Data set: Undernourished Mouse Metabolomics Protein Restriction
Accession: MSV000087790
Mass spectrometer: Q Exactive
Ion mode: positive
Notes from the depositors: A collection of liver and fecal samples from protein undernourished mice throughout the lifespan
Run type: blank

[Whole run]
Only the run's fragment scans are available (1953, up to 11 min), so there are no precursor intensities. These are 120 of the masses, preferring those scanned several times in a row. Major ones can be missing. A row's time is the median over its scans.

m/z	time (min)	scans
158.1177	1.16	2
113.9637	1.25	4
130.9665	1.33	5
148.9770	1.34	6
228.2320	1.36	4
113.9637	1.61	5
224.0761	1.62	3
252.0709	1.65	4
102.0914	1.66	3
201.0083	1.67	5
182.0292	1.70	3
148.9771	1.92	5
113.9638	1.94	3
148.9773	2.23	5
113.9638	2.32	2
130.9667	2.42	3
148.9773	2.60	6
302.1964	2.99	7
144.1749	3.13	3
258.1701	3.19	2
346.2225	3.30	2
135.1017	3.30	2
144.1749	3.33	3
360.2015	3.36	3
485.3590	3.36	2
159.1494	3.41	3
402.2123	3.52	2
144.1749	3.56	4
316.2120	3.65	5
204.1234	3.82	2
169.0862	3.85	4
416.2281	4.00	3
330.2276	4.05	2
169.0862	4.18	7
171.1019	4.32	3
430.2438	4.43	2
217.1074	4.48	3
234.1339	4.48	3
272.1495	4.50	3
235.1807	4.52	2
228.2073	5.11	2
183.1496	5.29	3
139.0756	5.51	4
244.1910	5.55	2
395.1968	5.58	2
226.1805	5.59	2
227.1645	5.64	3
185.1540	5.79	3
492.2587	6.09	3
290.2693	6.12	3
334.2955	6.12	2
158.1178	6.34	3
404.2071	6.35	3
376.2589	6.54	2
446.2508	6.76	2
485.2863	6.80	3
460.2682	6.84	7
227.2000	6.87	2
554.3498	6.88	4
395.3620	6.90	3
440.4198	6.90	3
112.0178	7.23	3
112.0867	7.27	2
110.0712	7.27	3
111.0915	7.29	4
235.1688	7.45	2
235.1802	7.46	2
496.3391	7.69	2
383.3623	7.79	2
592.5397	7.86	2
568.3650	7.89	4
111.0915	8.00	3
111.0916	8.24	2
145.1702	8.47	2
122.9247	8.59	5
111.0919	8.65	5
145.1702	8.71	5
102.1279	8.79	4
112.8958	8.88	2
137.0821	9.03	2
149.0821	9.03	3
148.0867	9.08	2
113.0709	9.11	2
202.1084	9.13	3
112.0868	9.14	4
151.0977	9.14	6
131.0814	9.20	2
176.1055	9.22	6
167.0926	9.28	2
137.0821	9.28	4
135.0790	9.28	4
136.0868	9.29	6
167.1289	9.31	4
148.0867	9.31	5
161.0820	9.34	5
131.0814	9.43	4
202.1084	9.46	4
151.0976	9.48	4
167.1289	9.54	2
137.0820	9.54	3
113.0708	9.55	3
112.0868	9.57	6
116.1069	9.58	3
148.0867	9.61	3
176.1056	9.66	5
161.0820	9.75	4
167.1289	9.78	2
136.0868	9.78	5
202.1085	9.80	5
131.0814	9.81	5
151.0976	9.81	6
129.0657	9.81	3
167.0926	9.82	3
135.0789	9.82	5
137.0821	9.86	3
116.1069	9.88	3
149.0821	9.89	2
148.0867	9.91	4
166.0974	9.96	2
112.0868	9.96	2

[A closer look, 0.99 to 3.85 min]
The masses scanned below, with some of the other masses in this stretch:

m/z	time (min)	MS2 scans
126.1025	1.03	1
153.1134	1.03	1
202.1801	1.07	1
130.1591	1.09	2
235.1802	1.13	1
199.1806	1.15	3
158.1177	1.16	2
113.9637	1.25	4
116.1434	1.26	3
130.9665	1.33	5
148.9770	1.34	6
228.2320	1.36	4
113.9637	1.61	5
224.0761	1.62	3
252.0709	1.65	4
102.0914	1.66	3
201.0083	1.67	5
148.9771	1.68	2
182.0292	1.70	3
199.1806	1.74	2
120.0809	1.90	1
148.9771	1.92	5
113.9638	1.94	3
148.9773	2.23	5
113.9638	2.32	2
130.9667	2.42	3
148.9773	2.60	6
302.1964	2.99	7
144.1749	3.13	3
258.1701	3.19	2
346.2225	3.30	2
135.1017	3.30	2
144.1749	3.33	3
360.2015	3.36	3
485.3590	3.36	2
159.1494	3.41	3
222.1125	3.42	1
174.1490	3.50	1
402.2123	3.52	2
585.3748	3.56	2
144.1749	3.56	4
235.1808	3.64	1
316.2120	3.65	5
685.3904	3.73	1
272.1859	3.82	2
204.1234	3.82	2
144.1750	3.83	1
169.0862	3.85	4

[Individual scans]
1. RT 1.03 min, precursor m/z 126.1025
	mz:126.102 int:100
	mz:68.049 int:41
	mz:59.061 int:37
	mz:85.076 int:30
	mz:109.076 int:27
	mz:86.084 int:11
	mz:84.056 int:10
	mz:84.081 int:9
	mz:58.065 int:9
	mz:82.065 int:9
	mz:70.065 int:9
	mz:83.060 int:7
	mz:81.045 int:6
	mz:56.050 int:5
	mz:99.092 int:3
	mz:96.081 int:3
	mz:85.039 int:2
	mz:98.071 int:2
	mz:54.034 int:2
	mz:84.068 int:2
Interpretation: Composition C6H12N3+; not identified further. (p = 1.00).
Peaks: m/z 126.102 precursor | m/z 109.076 C6H9N2+ | m/z 99.092 C5H11N2+ | m/z 98.071 C4H8N3+ | m/z 85.076 C4H9N2+ | m/z 84.081 C5H10N+ | m/z 84.056 C3H6N3+ | m/z 83.060 C4H7N2+ | m/z 82.065 C5H8N+ | m/z 81.045 C4H5N2+ | m/z 70.065 C4H8N+ | m/z 68.049 C4H6N+ | m/z 59.061 C2H7N2+ | m/z 58.065 C3H8N+ | m/z 56.050 C3H6N+ | m/z 54.034 C3H4N+

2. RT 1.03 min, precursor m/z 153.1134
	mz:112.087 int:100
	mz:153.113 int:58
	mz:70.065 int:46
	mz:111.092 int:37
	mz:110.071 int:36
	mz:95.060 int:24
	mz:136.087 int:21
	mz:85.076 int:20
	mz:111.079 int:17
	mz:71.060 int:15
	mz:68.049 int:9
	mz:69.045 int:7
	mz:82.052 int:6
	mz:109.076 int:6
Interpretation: Composition C7H13N4+; not identified further. (p = 0.99).
Peaks: m/z 153.113 precursor | m/z 136.087 C7H10N3+ | m/z 112.087 C5H10N3+ | m/z 111.092 C6H11N2+ | m/z 110.071 C5H8N3+ | m/z 109.076 C6H9N2+ | m/z 95.060 C5H7N2+ | m/z 85.076 C4H9N2+ | m/z 71.060 C3H7N2+ | m/z 70.065 C4H8N+ | m/z 69.045 C3H5N2+ | m/z 68.049 C4H6N+

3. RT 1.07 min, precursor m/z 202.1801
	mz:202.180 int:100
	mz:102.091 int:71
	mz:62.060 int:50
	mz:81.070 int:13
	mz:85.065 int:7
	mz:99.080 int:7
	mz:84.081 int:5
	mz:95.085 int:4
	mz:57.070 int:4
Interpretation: Neutral formula C11H23NO2 ([M+H]+); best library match 4-Hydroxy-1-(2-hydroxyethyl)-2,2,6,6-tetramethylpiperidine, SMILES CC1(C)CC(O)CC(C)(C)N1CCO.
Peaks: m/z 202.180 precursor | m/z 102.091 C5H12NO+ | m/z 95.085 C7H11+ | m/z 85.065 C5H9O+ | m/z 84.081 C5H10N+ tetrahydropyridinium (piperidine type) | m/z 81.070 C6H9+ | m/z 62.060 C2H8NO+ | m/z 57.070 C4H9+

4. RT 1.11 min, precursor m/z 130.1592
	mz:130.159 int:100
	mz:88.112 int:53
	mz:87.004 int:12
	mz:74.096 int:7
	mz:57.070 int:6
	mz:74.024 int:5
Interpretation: Composition C8H20N+; not identified further. (p = 1.00).
Peaks: m/z 130.159 precursor | m/z 88.112 C5H14N+ | m/z 74.096 C4H12N+ | m/z 57.070 C4H9+

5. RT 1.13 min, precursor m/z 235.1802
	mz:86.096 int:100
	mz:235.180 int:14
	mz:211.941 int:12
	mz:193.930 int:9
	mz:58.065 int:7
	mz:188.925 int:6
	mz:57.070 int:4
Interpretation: C14H23N2O+; most likely C14H22N2O as [M+H]+. No structure assigned. (p = 0.94).
Peaks: m/z 235.180 precursor | m/z 86.096 C5H12N+ | m/z 58.065 C3H8N+ | m/z 57.070 C4H9+

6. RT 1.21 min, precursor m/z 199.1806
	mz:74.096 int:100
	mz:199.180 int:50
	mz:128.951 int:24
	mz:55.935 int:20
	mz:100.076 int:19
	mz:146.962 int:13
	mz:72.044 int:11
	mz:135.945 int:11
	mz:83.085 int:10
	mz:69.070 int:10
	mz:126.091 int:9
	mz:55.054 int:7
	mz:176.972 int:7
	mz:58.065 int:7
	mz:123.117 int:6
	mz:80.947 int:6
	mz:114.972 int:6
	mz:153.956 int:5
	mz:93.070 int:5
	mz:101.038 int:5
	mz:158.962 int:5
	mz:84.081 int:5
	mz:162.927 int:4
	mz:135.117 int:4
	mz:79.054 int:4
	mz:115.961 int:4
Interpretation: C11H23N2O+; most likely C11H22N2O as [M+H]+. No structure assigned. (p = 0.95). Likely class: Organic carbonic acids and derivatives.
Structure candidates for C11H22N2O [M+H]+, most likely first: 3-cyclohexyl-1,1-diethylurea, CCN(CC)C(=O)NC1CCCCC1: 31% | none of these: 69%
Peaks: m/z 199.180 precursor | m/z 135.117 C10H15+ | m/z 126.091 C7H12NO+ | m/z 123.117 C9H15+ | m/z 100.076 C5H10NO+ | m/z 93.070 C7H9+ | m/z 84.081 C5H10N+ | m/z 83.085 C6H11+ | m/z 79.054 C6H7+ | m/z 74.096 C4H12N+ | m/z 72.044 C3H6NO+ | m/z 69.070 C5H9+ | m/z 58.065 C3H8N+ | m/z 55.054 C4H7+

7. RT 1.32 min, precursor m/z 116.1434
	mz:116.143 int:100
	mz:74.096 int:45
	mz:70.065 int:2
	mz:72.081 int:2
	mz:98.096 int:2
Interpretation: C7H18N+; most likely C7H17N as [M+H]+. No structure assigned. (p = 0.97).
Structure candidates for C7H17N [M+H]+, most likely first: N,N-diethylpropan-2-amine, CCN(CC)C(C)C: 10% | CCCN(CC)CC: 6% | none of these: 84%
Peaks: m/z 116.143 precursor | m/z 74.096 C4H12N+ | m/z 72.081 C4H10N+

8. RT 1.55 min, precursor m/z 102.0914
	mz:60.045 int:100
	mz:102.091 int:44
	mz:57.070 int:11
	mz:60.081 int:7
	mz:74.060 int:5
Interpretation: Composition C5H12NO+; not identified further. (p = 1.00).
Peaks: m/z 102.091 precursor | m/z 74.060 C3H8NO+ | m/z 60.081 C3H10N+ | m/z 60.045 C2H6NO+ | m/z 57.070 C4H9+

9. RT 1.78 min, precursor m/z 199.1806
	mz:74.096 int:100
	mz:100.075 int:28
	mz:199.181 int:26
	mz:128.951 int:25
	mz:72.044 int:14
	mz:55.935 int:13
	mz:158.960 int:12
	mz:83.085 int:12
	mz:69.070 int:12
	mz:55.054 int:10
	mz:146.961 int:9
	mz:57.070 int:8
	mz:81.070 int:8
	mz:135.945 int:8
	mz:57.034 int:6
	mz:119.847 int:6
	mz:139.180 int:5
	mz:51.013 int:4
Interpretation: C11H23N2O+; most likely C11H22N2O as [M+H]+. No structure assigned. (p = 0.91).
Structure candidates for C11H22N2O [M+H]+, most likely first: 3-cyclohexyl-1,1-diethylurea, CCN(CC)C(=O)NC1CCCCC1: 20% | none of these: 80%
Peaks: m/z 199.181 precursor | m/z 100.075 C5H10NO+ | m/z 83.085 C6H11+ | m/z 81.070 C6H9+ | m/z 74.096 C4H12N+ | m/z 72.044 C3H6NO+ | m/z 69.070 C5H9+ | m/z 57.070 C4H9+ | m/z 57.034 C3H5O+ | m/z 55.054 C4H7+

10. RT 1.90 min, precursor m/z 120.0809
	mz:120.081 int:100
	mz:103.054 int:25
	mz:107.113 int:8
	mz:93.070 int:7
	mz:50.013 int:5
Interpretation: Composition C8H10N+; not identified further. (p = 1.00).
Peaks: m/z 120.081 precursor | m/z 103.054 C8H7+ | m/z 93.070 C7H9+

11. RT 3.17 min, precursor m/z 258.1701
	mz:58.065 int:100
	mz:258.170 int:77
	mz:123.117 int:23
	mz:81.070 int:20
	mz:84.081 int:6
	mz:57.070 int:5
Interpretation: C13H24NO4+; most likely C13H23NO4 as [M+H]+. No structure assigned. (p = 0.99).
Structure candidates for C13H23NO4 [M+H]+, most likely first: 4-oxo-4-(2,2,6,6-tetramethylpiperidin-4-yl)oxybutanoic acid, CC1(C)CC(OC(=O)CCC(=O)O)CC(C)(C)N1: 39% | COC(=O)CC(=O)OC1CC(C)(C)NC(C)(C)C1: 7% | none of these: 54%
Peaks: m/z 258.170 precursor | m/z 123.117 C9H15+ | m/z 84.081 C5H10N+ | m/z 81.070 C6H9+ | m/z 58.065 C3H8N+ | m/z 57.070 C4H9+

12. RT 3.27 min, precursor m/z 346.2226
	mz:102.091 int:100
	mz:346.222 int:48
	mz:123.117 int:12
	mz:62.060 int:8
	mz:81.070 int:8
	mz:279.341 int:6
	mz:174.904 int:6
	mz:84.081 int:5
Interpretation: C17H32NO6+; most likely C17H31NO6 as [M+H]+. No structure assigned. (p = 0.98).
Structure candidates for C17H31NO6 [M+H]+, most likely first: CC1(C)CC(OC(=O)CCC(=O)OCCO)CC(C)(C)N1CCO (in silico): 16% | CC1(C)CC(OCCOC(=O)CCC(=O)O)CC(C)(C)N1CCO (in silico): 5% | none of these: 79%
Peaks: m/z 346.222 precursor | m/z 123.117 C9H15+ | m/z 102.091 C5H12NO+ | m/z 84.081 C5H10N+ | m/z 81.070 C6H9+ | m/z 62.060 C2H8NO+

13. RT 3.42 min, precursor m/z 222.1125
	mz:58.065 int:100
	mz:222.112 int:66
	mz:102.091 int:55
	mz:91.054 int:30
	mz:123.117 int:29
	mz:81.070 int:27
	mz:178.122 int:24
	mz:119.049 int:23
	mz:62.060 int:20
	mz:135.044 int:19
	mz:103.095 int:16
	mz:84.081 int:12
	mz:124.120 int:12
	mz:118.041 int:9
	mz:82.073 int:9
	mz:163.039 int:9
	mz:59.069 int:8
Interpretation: Composition C12H16NO3+; not identified further. (p = 0.94).
Peaks: m/z 222.112 precursor | m/z 178.122 C11H16NO+ | m/z 163.039 C9H7O3+ | m/z 135.044 C8H7O2+ | m/z 123.117 C9H15+ | m/z 119.049 C8H7O+ | m/z 102.091 C5H12NO+ | m/z 91.054 C7H7+ | m/z 84.081 C5H10N+ | m/z 81.070 C6H9+ | m/z 62.060 C2H8NO+ | m/z 58.065 C3H8N+

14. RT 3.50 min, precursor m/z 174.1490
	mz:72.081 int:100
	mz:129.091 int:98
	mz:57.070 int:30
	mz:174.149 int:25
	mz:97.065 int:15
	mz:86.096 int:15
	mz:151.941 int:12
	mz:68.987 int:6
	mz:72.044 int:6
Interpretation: C9H20NO2+; most likely C9H19NO2 as [M+H]+. No structure assigned. (p = 0.94).
Structure candidates for C9H19NO2 [M+H]+, most likely first: 2-(dimethylamino)ethyl 3-methylbutanoate, CC(C)CC(=O)OCCN(C)C: 9% | 2-(dimethylamino)ethyl 2-methylbutanoate, CCC(C)C(=O)OCCN(C)C: 5% | 2-(ethylamino)ethyl 3-methylbutanoate, CCNCCOC(=O)CC(C)C: 4% | 1-(dimethylamino)ethyl pentanoate, CCCCC(=O)OC(C)N(C)C: 4% | none of these: 78%
Peaks: m/z 174.149 precursor | m/z 129.091 C7H13O2+ | m/z 97.065 C6H9O+ | m/z 86.096 C5H12N+ | m/z 72.081 C4H10N+ | m/z 72.044 C3H6NO+ | m/z 57.070 C4H9+

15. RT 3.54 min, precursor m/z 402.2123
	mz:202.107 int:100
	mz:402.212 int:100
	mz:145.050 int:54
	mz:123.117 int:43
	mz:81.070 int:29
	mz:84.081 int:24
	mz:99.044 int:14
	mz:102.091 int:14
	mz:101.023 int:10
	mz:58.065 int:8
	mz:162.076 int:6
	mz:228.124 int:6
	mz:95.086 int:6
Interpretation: C19H32NO8+; most likely C19H31NO8 as [M+H]+. No structure assigned. (p = 0.96).
Structure candidates for C19H31NO8 [M+H]+, most likely first: CC1(C)CC(OC(=O)CCC(=O)O)CC(C)(C)N1CCOC(=O)CCC(=O)O (in silico): 22% | none of these: 78%
Peaks: m/z 402.212 precursor | m/z 202.107 C9H16NO4+ | m/z 162.076 C6H12NO4+ | m/z 145.050 C6H9O4+ | m/z 123.117 C9H15+ | m/z 102.091 C5H12NO+ | m/z 101.023 C4H5O3+ | m/z 99.044 C5H7O2+ | m/z 95.086 C7H11+ | m/z 84.081 C5H10N+ | m/z 81.070 C6H9+ | m/z 58.065 C3H8N+

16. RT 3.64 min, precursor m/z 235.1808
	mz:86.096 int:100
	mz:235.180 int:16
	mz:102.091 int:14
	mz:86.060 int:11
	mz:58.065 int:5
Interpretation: C14H23N2O+; most likely C14H22N2O as [M+H]+. No structure assigned. (p = 0.98).
Peaks: m/z 235.180 precursor | m/z 102.091 C5H12NO+ | m/z 86.096 C5H12N+ | m/z 86.060 C4H8NO+ | m/z 58.065 C3H8N+

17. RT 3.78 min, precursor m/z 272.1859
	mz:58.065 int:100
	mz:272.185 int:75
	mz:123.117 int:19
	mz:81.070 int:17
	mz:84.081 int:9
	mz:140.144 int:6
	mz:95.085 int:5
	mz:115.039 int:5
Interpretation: C14H26NO4+; most likely C14H25NO4 as [M+H]+. No structure assigned. (p = 0.97).
Structure candidates for C14H25NO4 [M+H]+, most likely first: COC(=O)CCC(=O)OC1CC(C)(C)NC(C)(C)C1: 25% | CC1(C)CC(OC(=O)CCCC(=O)O)CC(C)(C)N1: 23% | CC(CC(=O)OC1CC(C)(C)NC(C)(C)C1)C(=O)O: 4% | none of these: 48%
Peaks: m/z 272.185 precursor | m/z 140.144 C9H18N+ | m/z 123.117 C9H15+ | m/z 115.039 C5H7O3+ | m/z 95.085 C7H11+ | m/z 84.081 C5H10N+ | m/z 81.070 C6H9+ | m/z 58.065 C3H8N+

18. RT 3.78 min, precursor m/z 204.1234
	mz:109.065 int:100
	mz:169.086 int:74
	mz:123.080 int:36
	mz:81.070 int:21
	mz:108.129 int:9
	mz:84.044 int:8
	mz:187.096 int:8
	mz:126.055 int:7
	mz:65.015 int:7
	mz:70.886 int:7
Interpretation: C9H18NO4+; most likely C9H14O4 as [M+NH4]+. No structure assigned. (p = 0.95).
Structure candidates for C9H14O4 [M+NH4]+, most likely first: 3-(2,2-dimethyl-5-oxooxolan-3-yl)propanoic acid, CC1(C)OC(=O)CC1CCC(=O)O: 6% | 3-hydroxy-5,5-dimethyl-3-(2-oxopropyl)oxolan-2-one, CC(=O)CC1(O)CC(C)(C)OC1=O: 4% | none of these: 90%
Peaks: m/z 187.096 C9H15O4+ | m/z 169.086 C9H13O3+ | m/z 123.080 C8H11O+ | m/z 109.065 C7H9O+ | m/z 81.070 C6H9+

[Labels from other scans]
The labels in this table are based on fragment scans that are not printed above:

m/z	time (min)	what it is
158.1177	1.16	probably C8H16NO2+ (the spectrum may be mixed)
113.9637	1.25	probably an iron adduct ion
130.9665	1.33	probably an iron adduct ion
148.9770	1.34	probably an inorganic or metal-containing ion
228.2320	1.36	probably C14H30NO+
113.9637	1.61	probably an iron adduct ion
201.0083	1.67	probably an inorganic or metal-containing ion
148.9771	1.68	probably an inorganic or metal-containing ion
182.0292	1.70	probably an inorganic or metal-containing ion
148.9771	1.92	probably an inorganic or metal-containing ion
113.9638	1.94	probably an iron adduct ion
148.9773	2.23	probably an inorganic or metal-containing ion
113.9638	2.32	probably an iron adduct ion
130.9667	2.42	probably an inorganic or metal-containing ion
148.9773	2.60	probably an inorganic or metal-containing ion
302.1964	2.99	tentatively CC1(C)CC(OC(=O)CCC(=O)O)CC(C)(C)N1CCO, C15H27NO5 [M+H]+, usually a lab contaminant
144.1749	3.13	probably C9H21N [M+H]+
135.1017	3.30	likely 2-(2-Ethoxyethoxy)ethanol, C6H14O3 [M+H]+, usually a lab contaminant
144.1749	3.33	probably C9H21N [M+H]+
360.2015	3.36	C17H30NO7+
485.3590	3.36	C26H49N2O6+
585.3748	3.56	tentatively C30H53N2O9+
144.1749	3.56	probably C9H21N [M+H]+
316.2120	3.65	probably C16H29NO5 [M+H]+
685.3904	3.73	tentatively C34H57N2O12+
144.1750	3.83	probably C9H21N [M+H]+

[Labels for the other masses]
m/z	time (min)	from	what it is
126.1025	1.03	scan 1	C6H12N3+
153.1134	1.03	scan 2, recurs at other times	C7H13N4+ (perhaps background, or a peak's tail)
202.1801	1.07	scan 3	putatively 4-Hydroxy-1-(2-hydroxyethyl)-2,2,6,6-tetramethylpiperidine, C11H23NO2 [M+H]+, usually a lab contaminant
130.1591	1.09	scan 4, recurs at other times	C8H20N+ (perhaps background, or a peak's tail)
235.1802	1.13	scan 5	probably C14H22N2O [M+H]+
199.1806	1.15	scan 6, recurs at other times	probably C11H22N2O [M+H]+ (perhaps background, or a peak's tail)
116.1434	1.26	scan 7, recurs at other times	probably C7H17N [M+H]+ (perhaps background, or a peak's tail)
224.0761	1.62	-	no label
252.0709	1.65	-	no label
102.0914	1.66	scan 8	C5H12NO+
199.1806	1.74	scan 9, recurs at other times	probably C11H22N2O [M+H]+ (perhaps background, or a peak's tail)
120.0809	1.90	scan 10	C8H10N+
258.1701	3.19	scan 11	probably C13H23NO4 [M+H]+
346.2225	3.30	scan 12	probably C17H31NO6 [M+H]+
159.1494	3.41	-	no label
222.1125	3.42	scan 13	C12H16NO3+
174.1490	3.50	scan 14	probably C9H19NO2 [M+H]+
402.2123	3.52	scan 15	probably C19H31NO8 [M+H]+
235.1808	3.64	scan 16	probably C14H22N2O [M+H]+
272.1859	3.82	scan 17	probably C14H25NO4 [M+H]+
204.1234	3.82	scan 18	probably C9H14O4 [M+NH4]+
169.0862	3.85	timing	probably [M+H-H2O]+ of the molecule that gives 204.1234 (C9H14O4)

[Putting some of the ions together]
- At 3.82 min, 2 masses probably come from one molecule, C9H14O4: 204.1234 [M+NH4]+ and 169.0862 [M+H-H2O]+.